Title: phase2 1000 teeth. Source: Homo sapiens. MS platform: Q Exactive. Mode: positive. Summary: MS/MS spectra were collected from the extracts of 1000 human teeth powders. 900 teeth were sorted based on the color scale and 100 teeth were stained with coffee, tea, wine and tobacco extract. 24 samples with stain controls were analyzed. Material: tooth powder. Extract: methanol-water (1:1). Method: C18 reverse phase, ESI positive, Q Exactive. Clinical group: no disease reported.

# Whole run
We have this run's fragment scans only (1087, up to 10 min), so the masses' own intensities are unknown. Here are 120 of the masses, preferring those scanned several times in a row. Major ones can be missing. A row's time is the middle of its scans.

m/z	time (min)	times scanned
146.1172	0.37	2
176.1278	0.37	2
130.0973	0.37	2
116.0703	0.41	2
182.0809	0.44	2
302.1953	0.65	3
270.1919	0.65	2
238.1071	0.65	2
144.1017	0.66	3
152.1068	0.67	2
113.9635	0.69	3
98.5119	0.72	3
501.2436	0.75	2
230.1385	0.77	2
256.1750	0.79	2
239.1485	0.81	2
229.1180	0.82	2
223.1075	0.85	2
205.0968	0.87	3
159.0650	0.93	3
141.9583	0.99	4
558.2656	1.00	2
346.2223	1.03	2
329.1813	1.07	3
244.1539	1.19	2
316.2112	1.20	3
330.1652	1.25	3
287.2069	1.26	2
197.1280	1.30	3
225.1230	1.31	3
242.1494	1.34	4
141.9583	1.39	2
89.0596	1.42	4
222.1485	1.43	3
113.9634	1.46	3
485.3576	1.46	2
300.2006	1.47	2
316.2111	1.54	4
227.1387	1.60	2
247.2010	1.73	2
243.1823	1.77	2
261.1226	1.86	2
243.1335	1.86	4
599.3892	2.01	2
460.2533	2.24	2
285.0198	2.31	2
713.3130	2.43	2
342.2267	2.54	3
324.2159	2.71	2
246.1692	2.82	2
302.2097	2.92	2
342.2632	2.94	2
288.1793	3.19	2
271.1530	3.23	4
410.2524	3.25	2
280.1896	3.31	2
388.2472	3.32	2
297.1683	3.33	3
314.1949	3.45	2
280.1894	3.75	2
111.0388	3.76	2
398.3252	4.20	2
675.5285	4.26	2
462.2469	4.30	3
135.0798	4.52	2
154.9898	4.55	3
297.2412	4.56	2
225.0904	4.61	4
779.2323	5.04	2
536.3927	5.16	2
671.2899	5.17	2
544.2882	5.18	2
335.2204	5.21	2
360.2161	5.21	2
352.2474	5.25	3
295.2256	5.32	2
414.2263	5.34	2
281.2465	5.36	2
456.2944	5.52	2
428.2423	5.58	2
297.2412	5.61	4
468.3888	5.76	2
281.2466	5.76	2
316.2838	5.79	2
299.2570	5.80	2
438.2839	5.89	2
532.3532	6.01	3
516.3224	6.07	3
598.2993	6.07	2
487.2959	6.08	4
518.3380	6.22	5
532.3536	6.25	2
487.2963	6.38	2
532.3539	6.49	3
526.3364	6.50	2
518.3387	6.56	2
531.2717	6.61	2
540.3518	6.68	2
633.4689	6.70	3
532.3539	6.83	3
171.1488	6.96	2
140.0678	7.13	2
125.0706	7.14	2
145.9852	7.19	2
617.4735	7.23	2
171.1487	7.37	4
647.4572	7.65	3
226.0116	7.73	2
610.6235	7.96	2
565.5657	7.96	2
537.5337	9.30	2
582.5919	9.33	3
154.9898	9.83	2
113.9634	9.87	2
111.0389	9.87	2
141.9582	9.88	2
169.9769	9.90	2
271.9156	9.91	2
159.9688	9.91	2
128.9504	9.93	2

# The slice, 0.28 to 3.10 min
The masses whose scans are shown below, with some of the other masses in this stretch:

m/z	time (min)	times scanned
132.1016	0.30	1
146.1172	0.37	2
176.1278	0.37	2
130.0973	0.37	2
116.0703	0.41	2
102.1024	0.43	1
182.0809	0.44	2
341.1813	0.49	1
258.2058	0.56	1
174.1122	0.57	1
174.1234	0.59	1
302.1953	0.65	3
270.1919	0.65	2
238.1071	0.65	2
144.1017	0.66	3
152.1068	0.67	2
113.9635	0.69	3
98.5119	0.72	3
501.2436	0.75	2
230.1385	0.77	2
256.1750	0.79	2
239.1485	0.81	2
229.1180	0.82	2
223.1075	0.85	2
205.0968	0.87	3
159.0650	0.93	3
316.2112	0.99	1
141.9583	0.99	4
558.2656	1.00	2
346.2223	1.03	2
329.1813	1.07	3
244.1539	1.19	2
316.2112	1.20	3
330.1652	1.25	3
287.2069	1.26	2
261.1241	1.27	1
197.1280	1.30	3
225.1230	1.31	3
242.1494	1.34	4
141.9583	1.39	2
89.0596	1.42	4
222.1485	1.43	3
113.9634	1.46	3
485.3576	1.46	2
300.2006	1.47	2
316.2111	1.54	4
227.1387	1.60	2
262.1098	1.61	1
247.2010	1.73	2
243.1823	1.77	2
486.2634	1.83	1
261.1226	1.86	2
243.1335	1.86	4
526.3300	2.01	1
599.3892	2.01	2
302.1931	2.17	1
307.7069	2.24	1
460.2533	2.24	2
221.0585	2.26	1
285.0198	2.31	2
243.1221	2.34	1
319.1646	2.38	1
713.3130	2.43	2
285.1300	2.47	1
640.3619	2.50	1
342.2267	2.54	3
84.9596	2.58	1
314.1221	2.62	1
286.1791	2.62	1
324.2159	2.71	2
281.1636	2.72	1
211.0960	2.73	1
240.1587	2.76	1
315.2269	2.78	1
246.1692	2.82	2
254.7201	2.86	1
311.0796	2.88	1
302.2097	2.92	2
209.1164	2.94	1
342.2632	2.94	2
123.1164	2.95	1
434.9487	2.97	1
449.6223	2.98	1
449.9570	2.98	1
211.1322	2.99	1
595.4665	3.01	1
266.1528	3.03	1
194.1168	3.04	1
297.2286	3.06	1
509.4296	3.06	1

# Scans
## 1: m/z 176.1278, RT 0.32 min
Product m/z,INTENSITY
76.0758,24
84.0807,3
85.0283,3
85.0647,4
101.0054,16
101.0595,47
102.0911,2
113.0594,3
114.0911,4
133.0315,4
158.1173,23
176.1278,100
Fragment formulas: 158.1173 C8H16NO2+, 114.0911 C6H12NO+, 101.0595 C5H9O2+, 85.0647 C5H9O+, 84.0807 C5H10N+, 76.0758 C3H10NO+. Likely formula C8H17NO3 ([M+H]+, ion C8H18NO3+).

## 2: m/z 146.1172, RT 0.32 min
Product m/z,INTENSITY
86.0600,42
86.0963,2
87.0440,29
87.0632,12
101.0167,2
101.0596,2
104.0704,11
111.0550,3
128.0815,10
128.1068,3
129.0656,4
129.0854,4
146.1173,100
Ion formula C7H16NO2+; adduct and structure open. This scan alone may not settle the call.

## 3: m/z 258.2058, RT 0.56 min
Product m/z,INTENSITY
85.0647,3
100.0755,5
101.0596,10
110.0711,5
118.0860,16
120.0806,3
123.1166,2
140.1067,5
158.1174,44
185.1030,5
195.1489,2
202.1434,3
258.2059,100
Fragments: 158.1174 C8H16NO2+, 140.1067 C8H14NO+, 118.0860 C5H12NO2+, 101.0596 C5H9O2+. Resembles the [M+H]+ spectrum of 4-Hydroxy-1-(2-hydroxyethyl)-2,2,6,6-tetramethylpiperidine (CC1(C)CC(O)CC(C)(C)N1CCO, m/z 202.1802); the precursor differs by +C3H4O. 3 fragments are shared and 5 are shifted. So [M+H]+ of C14H27NO3. The link is tentative.

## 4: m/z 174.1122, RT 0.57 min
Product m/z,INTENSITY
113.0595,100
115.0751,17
Assigned product ions: 115.0751 C6H11O2+, 113.0595 C6H9O2+. Ion formula C8H16NO3+; adduct and structure open.

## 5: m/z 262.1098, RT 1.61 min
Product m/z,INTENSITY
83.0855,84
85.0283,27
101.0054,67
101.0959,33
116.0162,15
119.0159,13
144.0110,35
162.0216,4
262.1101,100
Ion formula probably C11H20NO4S+.

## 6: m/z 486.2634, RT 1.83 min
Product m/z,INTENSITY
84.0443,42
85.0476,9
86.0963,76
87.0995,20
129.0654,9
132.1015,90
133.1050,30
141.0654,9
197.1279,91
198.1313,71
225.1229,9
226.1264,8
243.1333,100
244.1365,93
Ion formula probably C22H37N4O8+. The selected precursor is its M+1 isotope peak.

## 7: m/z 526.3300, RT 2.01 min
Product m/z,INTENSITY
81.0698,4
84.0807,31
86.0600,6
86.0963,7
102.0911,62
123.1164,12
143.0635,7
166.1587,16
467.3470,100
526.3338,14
By mass alone: 166.1587 C11H20N+, 123.1164 C9H15+, 86.0963 C5H12N+, 86.0600 C4H8NO+, 84.0807 C5H10N+.

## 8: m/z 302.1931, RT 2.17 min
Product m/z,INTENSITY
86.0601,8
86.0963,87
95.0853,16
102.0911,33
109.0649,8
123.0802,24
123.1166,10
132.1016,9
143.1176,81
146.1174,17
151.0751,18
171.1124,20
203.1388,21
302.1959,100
By mass alone: 146.1174 C7H16NO2+, 143.1176 C7H15N2O+, 123.1166 C9H15+, 95.0853 C7H11+, 86.0963 C5H12N+.

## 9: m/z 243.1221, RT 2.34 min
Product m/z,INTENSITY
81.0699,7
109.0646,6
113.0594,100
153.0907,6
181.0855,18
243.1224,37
Assigned product ions: 181.0855 C10H13O3+, 113.0594 C6H9O2+. Ion formula probably C12H19O5+.

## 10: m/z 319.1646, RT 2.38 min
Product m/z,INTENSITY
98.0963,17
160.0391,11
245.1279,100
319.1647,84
Fragments: 245.1279 C14H17N2O2+, 160.0391 C9H6NO2+, 98.0963 C6H12N+. Likely formula C17H22N2O4 ([M+H]+, ion C17H23N2O4+).

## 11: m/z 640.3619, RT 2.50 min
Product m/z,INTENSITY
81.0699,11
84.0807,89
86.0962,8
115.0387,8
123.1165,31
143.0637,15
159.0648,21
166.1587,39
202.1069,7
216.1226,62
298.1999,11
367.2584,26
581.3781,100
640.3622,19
By mass alone: 166.1587 C11H20N+, 123.1165 C9H15+, 86.0962 C5H12N+, 84.0807 C5H10N+, 81.0699 C6H9+.

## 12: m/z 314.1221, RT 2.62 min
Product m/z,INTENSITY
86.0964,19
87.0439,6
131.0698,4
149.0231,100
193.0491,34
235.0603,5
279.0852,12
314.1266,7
Fragments: 279.0852 C14H15O6+, 193.0491 C10H9O4+, 149.0231 C8H5O3+, 87.0439 C4H7O2+. Likely formula C14H16O7 ([M+NH4]+, ion C14H20NO7+). Class: Benzene and substituted derivatives.

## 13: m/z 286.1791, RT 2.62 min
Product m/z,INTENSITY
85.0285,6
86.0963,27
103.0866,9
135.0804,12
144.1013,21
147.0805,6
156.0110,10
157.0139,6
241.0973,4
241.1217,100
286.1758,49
Fragments: 241.1217 C16H17O2+, 144.1013 C7H14NO2+, 86.0963 C5H12N+. Likely formula C18H23NO2 ([M+H]+, ion C18H24NO2+).

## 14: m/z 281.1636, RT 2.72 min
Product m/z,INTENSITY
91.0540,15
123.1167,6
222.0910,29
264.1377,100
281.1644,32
Fragment formulas: 264.1377 C18H18NO+, 222.0910 C15H12NO+, 123.1167 C9H15+, 91.0540 C7H7+. Ion formula C18H21N2O+; adduct and structure open.
Chance of each structure for C18H20N2O [M+H]+: 10-(3-aminopropyl)-3,4-dimethyl-9-acridinone, Cc1ccc2c(=O)c3ccccc3n(CCCN)c2c1C, p=0.14 | NCCCCc1c(-c2ccc(O)cc2)[nH]c2ccccc12 (in silico), p=0.05 | none of these, p=0.81

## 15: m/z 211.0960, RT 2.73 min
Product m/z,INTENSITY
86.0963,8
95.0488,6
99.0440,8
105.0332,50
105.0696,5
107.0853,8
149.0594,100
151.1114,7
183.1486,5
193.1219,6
Peaks explained: 149.0594 C9H9O2+, 105.0332 C7H5O+. Likely formula C11H14O4 ([M+H]+, ion C11H15O4+). Class: Benzene and substituted derivatives.
Chance of each structure for C11H14O4 [M+H]+: 2-(2-Hydroxyethoxy)ethyl benzoate, O=C(OCCOCCO)c1ccccc1, p=0.26 | none of these, p=0.74

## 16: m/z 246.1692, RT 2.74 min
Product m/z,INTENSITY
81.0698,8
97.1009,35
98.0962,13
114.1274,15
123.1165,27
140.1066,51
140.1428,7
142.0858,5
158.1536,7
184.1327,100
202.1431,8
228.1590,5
Peaks explained: 184.1327 C10H18NO2+, 140.1066 C8H14NO+, 97.1009 C7H13+. Ion formula C12H24NO4+; adduct and structure open. Class: Carboxylic acids and derivatives.

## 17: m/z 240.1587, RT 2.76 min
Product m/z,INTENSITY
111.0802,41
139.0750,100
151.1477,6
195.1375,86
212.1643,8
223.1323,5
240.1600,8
Fragments: 195.1375 C12H19O2+, 139.0750 C8H11O2+, 111.0802 C7H11O+. Ion formula C13H22NO3+; adduct and structure open.

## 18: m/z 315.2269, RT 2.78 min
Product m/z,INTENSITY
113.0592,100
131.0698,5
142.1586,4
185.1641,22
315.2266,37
Fragments: 185.1641 C10H21N2O+, 142.1586 C9H20N+, 131.0698 C6H11O3+, 113.0592 C6H9O2+. Likely formula C16H30N2O4 ([M+H]+, ion C16H31N2O4+).

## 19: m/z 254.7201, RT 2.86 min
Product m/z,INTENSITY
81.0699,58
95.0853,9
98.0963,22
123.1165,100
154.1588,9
No confident match or formula.

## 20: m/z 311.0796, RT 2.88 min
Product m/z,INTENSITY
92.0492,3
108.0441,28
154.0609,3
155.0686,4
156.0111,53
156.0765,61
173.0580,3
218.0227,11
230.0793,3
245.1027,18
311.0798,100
Fragment formulas: 156.0765 C6H10N3O2+, 156.0111 C6H6NO2S+. C12H14N4O4S, seen as [M+H]+. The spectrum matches Sulfadimethoxine, n1c(OC)cc(NS(=O)(=O)c2ccc(N)cc2)nc1OC (MSI level 2). Belongs to Benzenoids > Benzene and substituted derivatives.

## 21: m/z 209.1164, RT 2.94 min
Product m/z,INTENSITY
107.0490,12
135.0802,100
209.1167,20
Assigned ions: 135.0802 C9H11O+, 107.0490 C7H7O+. Ion formula C12H17O3+; adduct and structure open.

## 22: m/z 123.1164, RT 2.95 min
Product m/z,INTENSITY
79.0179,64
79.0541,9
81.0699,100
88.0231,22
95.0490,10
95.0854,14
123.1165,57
Peaks explained: 95.0854 C7H11+, 81.0699 C6H9+, 79.0541 C6H7+. Ion formula C9H15+; adduct and structure open.

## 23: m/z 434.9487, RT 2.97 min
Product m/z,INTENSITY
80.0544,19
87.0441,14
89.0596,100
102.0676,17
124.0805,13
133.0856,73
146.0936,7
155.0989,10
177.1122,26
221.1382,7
By mass alone: 89.0596 C4H9O2+, 87.0441 C4H7O2+.

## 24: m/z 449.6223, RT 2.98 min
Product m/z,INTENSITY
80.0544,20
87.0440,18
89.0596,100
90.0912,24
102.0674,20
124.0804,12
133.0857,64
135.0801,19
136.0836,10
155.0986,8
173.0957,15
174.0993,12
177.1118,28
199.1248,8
By mass alone: 133.0857 C6H13O3+, 90.0912 C4H12NO+, 89.0596 C4H9O2+, 87.0440 C4H7O2+.

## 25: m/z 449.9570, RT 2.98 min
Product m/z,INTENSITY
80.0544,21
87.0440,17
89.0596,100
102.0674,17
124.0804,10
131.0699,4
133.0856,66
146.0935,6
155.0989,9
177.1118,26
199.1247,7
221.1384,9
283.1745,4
By mass alone: 89.0596 C4H9O2+, 87.0440 C4H7O2+.

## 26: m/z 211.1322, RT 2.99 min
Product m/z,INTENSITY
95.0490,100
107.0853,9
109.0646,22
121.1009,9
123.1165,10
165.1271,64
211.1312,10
Assigned product ions: 165.1271 C11H17O+, 123.1165 C9H15+, 121.1009 C9H13+, 109.0646 C7H9O+, 107.0853 C8H11+, 95.0490 C6H7O+. Likely formula C12H18O3 ([M+H]+, ion C12H19O3+).
Chance of each structure for C12H18O3 [M+H]+: 2-(5-hexylfuran-2-yl)acetic acid, CCCCCCc1ccc(CC(=O)O)o1, p=0.16 | 2-(5-pentylfuran-2-yl)propanoic acid, CCCCCc1ccc(C(C)C(=O)O)o1, p=0.03 | none of these, p=0.81

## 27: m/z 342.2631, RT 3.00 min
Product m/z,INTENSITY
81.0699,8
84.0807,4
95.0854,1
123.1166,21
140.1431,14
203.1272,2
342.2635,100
Fragment formulas: 140.1431 C9H18N+, 123.1166 C9H15+, 84.0807 C5H10N+, 81.0699 C6H9+. Ion formula C19H36NO4+; adduct and structure open. Class: Fatty Acyls.

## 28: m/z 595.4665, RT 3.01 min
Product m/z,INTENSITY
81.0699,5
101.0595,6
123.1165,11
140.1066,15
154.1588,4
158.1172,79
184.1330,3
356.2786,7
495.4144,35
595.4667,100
Assigned ions: 495.4144 C29H55N2O4+, 356.2786 C20H38NO4+, 158.1172 C8H16NO2+, 140.1066 C8H14NO+, 123.1165 C9H15+, 101.0595 C5H9O2+. Likely formula C34H62N2O6 ([M+H]+, ion C34H63N2O6+). Class: Fatty Acyls.
Chance of each structure for C34H62N2O6 [M+H]+: CN1C(C)(C)CC(OC(=O)CCCCCCCCC(=O)OC2CC(C)(C)N(CCCCC(=O)O)C(C)(C)C2)CC1(C)C (in silico), p=0.11 | none of these, p=0.89

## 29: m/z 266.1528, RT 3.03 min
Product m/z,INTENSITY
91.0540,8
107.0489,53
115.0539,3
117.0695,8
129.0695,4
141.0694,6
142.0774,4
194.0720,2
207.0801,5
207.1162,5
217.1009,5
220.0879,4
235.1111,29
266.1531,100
Fragment formulas: 235.1111 C17H15O+, 117.0695 C9H9+, 107.0489 C7H7O+, 91.0540 C7H7+. Ion formula C18H20NO+; adduct and structure open.

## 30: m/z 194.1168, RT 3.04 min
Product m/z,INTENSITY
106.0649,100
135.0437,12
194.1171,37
Fragment formulas: 135.0437 C8H7O2+, 106.0649 C7H8N+. Likely formula C11H15NO2 ([M+H]+, ion C11H16NO2+).
Chance of each structure for C11H15NO2 [M+H]+: ethyl 3-anilinopropanoate, CCOC(=O)CCNc1ccccc1, p=0.10 | ethyl 3-(4-aminophenyl)propanoate, CCOC(=O)CCc1ccc(N)cc1, p=0.03 | none of these, p=0.87

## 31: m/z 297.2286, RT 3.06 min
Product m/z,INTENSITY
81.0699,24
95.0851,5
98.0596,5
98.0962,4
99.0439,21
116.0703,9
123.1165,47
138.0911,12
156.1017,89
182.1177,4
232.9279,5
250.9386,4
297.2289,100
By mass alone: 156.1017 C8H14NO2+, 138.0911 C8H12NO+, 123.1165 C9H15+, 116.0703 C5H10NO2+, 81.0699 C6H9+.

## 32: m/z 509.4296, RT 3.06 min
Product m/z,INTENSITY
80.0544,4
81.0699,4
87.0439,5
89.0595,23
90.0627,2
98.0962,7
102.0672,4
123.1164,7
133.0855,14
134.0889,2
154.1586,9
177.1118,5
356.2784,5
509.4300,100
Assigned product ions: 154.1586 C10H20N+, 123.1164 C9H15+. Likely formula C30H56N2O4 ([M+H]+, ion C30H57N2O4+).
Chance of each structure for C30H56N2O4 [M+H]+: Bis(1,2,2,6,6-pentamethyl-4-piperidyl) sebacate, CN1C(C)(C)CC(OC(=O)CCCCCCCCC(=O)OC2CC(C)(C)N(C)C(C)(C)C2)CC1(C)C, p=0.21 | CN1C(C)(C)CC(OC(=O)C(CCCCCCCC(=O)O)C2CC(C)(C)N(C)C(C)(C)C2)CC1(C)C, p=0.05 | bis(1,2,2,6,6-pentamethylpiperidin-3-yl) decanedioate, CN1C(C)(C)CCC(OC(=O)CCCCCCCCC(=O)OC2CCC(C)(C)N(C)C2(C)C)C1(C)C, p=0.04 | bis(1,2,2,5,5-pentamethylpiperidin-4-yl) decanedioate, CN1CC(C)(C)C(OC(=O)CCCCCCCCC(=O)OC2CC(C)(C)N(C)CC2(C)C)CC1(C)C, p=0.03 | none of these, p=0.67

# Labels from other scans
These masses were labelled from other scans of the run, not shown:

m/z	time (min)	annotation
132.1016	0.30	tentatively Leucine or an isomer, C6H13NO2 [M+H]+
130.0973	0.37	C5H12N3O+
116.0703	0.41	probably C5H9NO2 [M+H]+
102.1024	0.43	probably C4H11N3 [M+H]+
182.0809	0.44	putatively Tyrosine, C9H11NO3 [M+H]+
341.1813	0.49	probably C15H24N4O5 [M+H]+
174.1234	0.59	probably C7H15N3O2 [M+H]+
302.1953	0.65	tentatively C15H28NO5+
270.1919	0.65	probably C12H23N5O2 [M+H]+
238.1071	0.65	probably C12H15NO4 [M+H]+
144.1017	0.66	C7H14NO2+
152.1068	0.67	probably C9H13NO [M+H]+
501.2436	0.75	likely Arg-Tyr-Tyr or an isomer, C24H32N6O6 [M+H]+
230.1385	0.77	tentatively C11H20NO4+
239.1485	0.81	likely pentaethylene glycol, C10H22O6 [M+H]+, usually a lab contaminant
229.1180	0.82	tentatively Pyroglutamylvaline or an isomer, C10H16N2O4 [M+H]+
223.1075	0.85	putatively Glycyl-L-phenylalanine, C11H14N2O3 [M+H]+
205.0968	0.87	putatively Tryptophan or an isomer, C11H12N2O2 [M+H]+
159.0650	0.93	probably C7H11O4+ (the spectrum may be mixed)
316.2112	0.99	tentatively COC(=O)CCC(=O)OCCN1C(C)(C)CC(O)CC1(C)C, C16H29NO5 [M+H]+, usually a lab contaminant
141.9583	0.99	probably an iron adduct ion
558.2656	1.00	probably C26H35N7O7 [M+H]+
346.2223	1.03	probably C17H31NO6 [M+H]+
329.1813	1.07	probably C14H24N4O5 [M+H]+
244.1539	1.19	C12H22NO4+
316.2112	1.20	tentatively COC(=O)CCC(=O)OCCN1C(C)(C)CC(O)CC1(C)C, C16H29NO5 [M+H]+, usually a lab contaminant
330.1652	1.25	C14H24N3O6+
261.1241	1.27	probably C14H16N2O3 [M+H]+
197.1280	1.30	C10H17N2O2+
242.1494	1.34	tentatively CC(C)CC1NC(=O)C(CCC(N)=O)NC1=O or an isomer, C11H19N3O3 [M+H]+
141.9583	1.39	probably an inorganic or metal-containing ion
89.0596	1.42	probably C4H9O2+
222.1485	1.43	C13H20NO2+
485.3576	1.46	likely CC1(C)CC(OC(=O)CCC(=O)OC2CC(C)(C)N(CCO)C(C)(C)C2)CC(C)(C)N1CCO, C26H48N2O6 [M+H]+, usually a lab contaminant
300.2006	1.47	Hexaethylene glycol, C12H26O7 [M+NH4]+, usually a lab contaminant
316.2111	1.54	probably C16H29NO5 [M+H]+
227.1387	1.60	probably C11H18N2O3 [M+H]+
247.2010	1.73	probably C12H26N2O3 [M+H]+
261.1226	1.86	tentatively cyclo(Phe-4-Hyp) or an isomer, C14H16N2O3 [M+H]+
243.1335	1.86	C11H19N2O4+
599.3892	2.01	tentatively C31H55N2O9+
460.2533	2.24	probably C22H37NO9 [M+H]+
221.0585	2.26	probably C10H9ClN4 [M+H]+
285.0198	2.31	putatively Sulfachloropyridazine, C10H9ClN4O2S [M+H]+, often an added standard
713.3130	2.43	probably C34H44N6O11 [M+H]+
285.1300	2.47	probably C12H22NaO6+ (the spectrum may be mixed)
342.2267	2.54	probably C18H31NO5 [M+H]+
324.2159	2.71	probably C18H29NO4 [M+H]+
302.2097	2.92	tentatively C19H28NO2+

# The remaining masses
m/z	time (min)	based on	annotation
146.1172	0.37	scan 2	probably C7H16NO2+
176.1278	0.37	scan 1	probably C8H17NO3 [M+H]+
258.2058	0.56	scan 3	probably C14H27NO3 [M+H]+
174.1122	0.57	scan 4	C8H16NO3+
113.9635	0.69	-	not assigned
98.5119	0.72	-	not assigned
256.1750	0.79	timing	probably [M+NH4]+ of the molecule that gives 239.1485 (likely pentaethylene glycol), usually a lab contaminant
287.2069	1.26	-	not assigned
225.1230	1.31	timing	probably [M+H-NH3]+ of the molecule that gives 242.1494 (tentatively CC(C)CC1NC(=O)C(CCC(N)=O)NC1=O or an isomer)
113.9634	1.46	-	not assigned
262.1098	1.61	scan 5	tentatively C11H20NO4S+
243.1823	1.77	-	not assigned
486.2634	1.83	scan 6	perhaps an isotope peak of C22H37N4O8+
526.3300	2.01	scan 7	not assigned
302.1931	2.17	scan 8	not assigned
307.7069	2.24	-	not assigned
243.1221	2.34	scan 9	tentatively C12H19O5+
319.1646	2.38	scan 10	probably C17H22N2O4 [M+H]+
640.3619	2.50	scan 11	not assigned
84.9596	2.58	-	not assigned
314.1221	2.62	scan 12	probably C14H16O7 [M+NH4]+
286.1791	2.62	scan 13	probably C18H23NO2 [M+H]+
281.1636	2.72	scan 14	C18H21N2O+
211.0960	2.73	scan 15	probably C11H14O4 [M+H]+
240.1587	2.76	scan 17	C13H22NO3+
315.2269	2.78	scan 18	probably C16H30N2O4 [M+H]+
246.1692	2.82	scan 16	C12H24NO4+
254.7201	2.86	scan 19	not assigned
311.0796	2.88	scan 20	putatively Sulfadimethoxine, C12H14N4O4S [M+H]+, often an added standard
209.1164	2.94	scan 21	C12H17O3+
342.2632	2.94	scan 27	C19H36NO4+
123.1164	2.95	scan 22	C9H15+
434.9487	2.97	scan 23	not assigned
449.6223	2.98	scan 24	not assigned
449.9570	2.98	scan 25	not assigned
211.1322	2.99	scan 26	probably C12H18O3 [M+H]+
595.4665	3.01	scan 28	probably C34H62N2O6 [M+H]+
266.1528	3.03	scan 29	C18H20NO+
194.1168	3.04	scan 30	probably C11H15NO2 [M+H]+
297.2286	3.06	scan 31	not assigned
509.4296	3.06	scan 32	probably C30H56N2O4 [M+H]+

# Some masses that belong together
- At 0.81 min, 2 masses probably come from one molecule, likely pentaethylene glycol (C10H22O6), usually a lab contaminant: 239.1485 [M+H]+ and 256.1750 [M+NH4]+.
- At 1.34 min, 2 masses probably come from one molecule, tentatively CC(C)CC1NC(=O)C(CCC(N)=O)NC1=O or an isomer (C11H19N3O3): 242.1494 [M+H]+ and 225.1230 [M+H-NH3]+.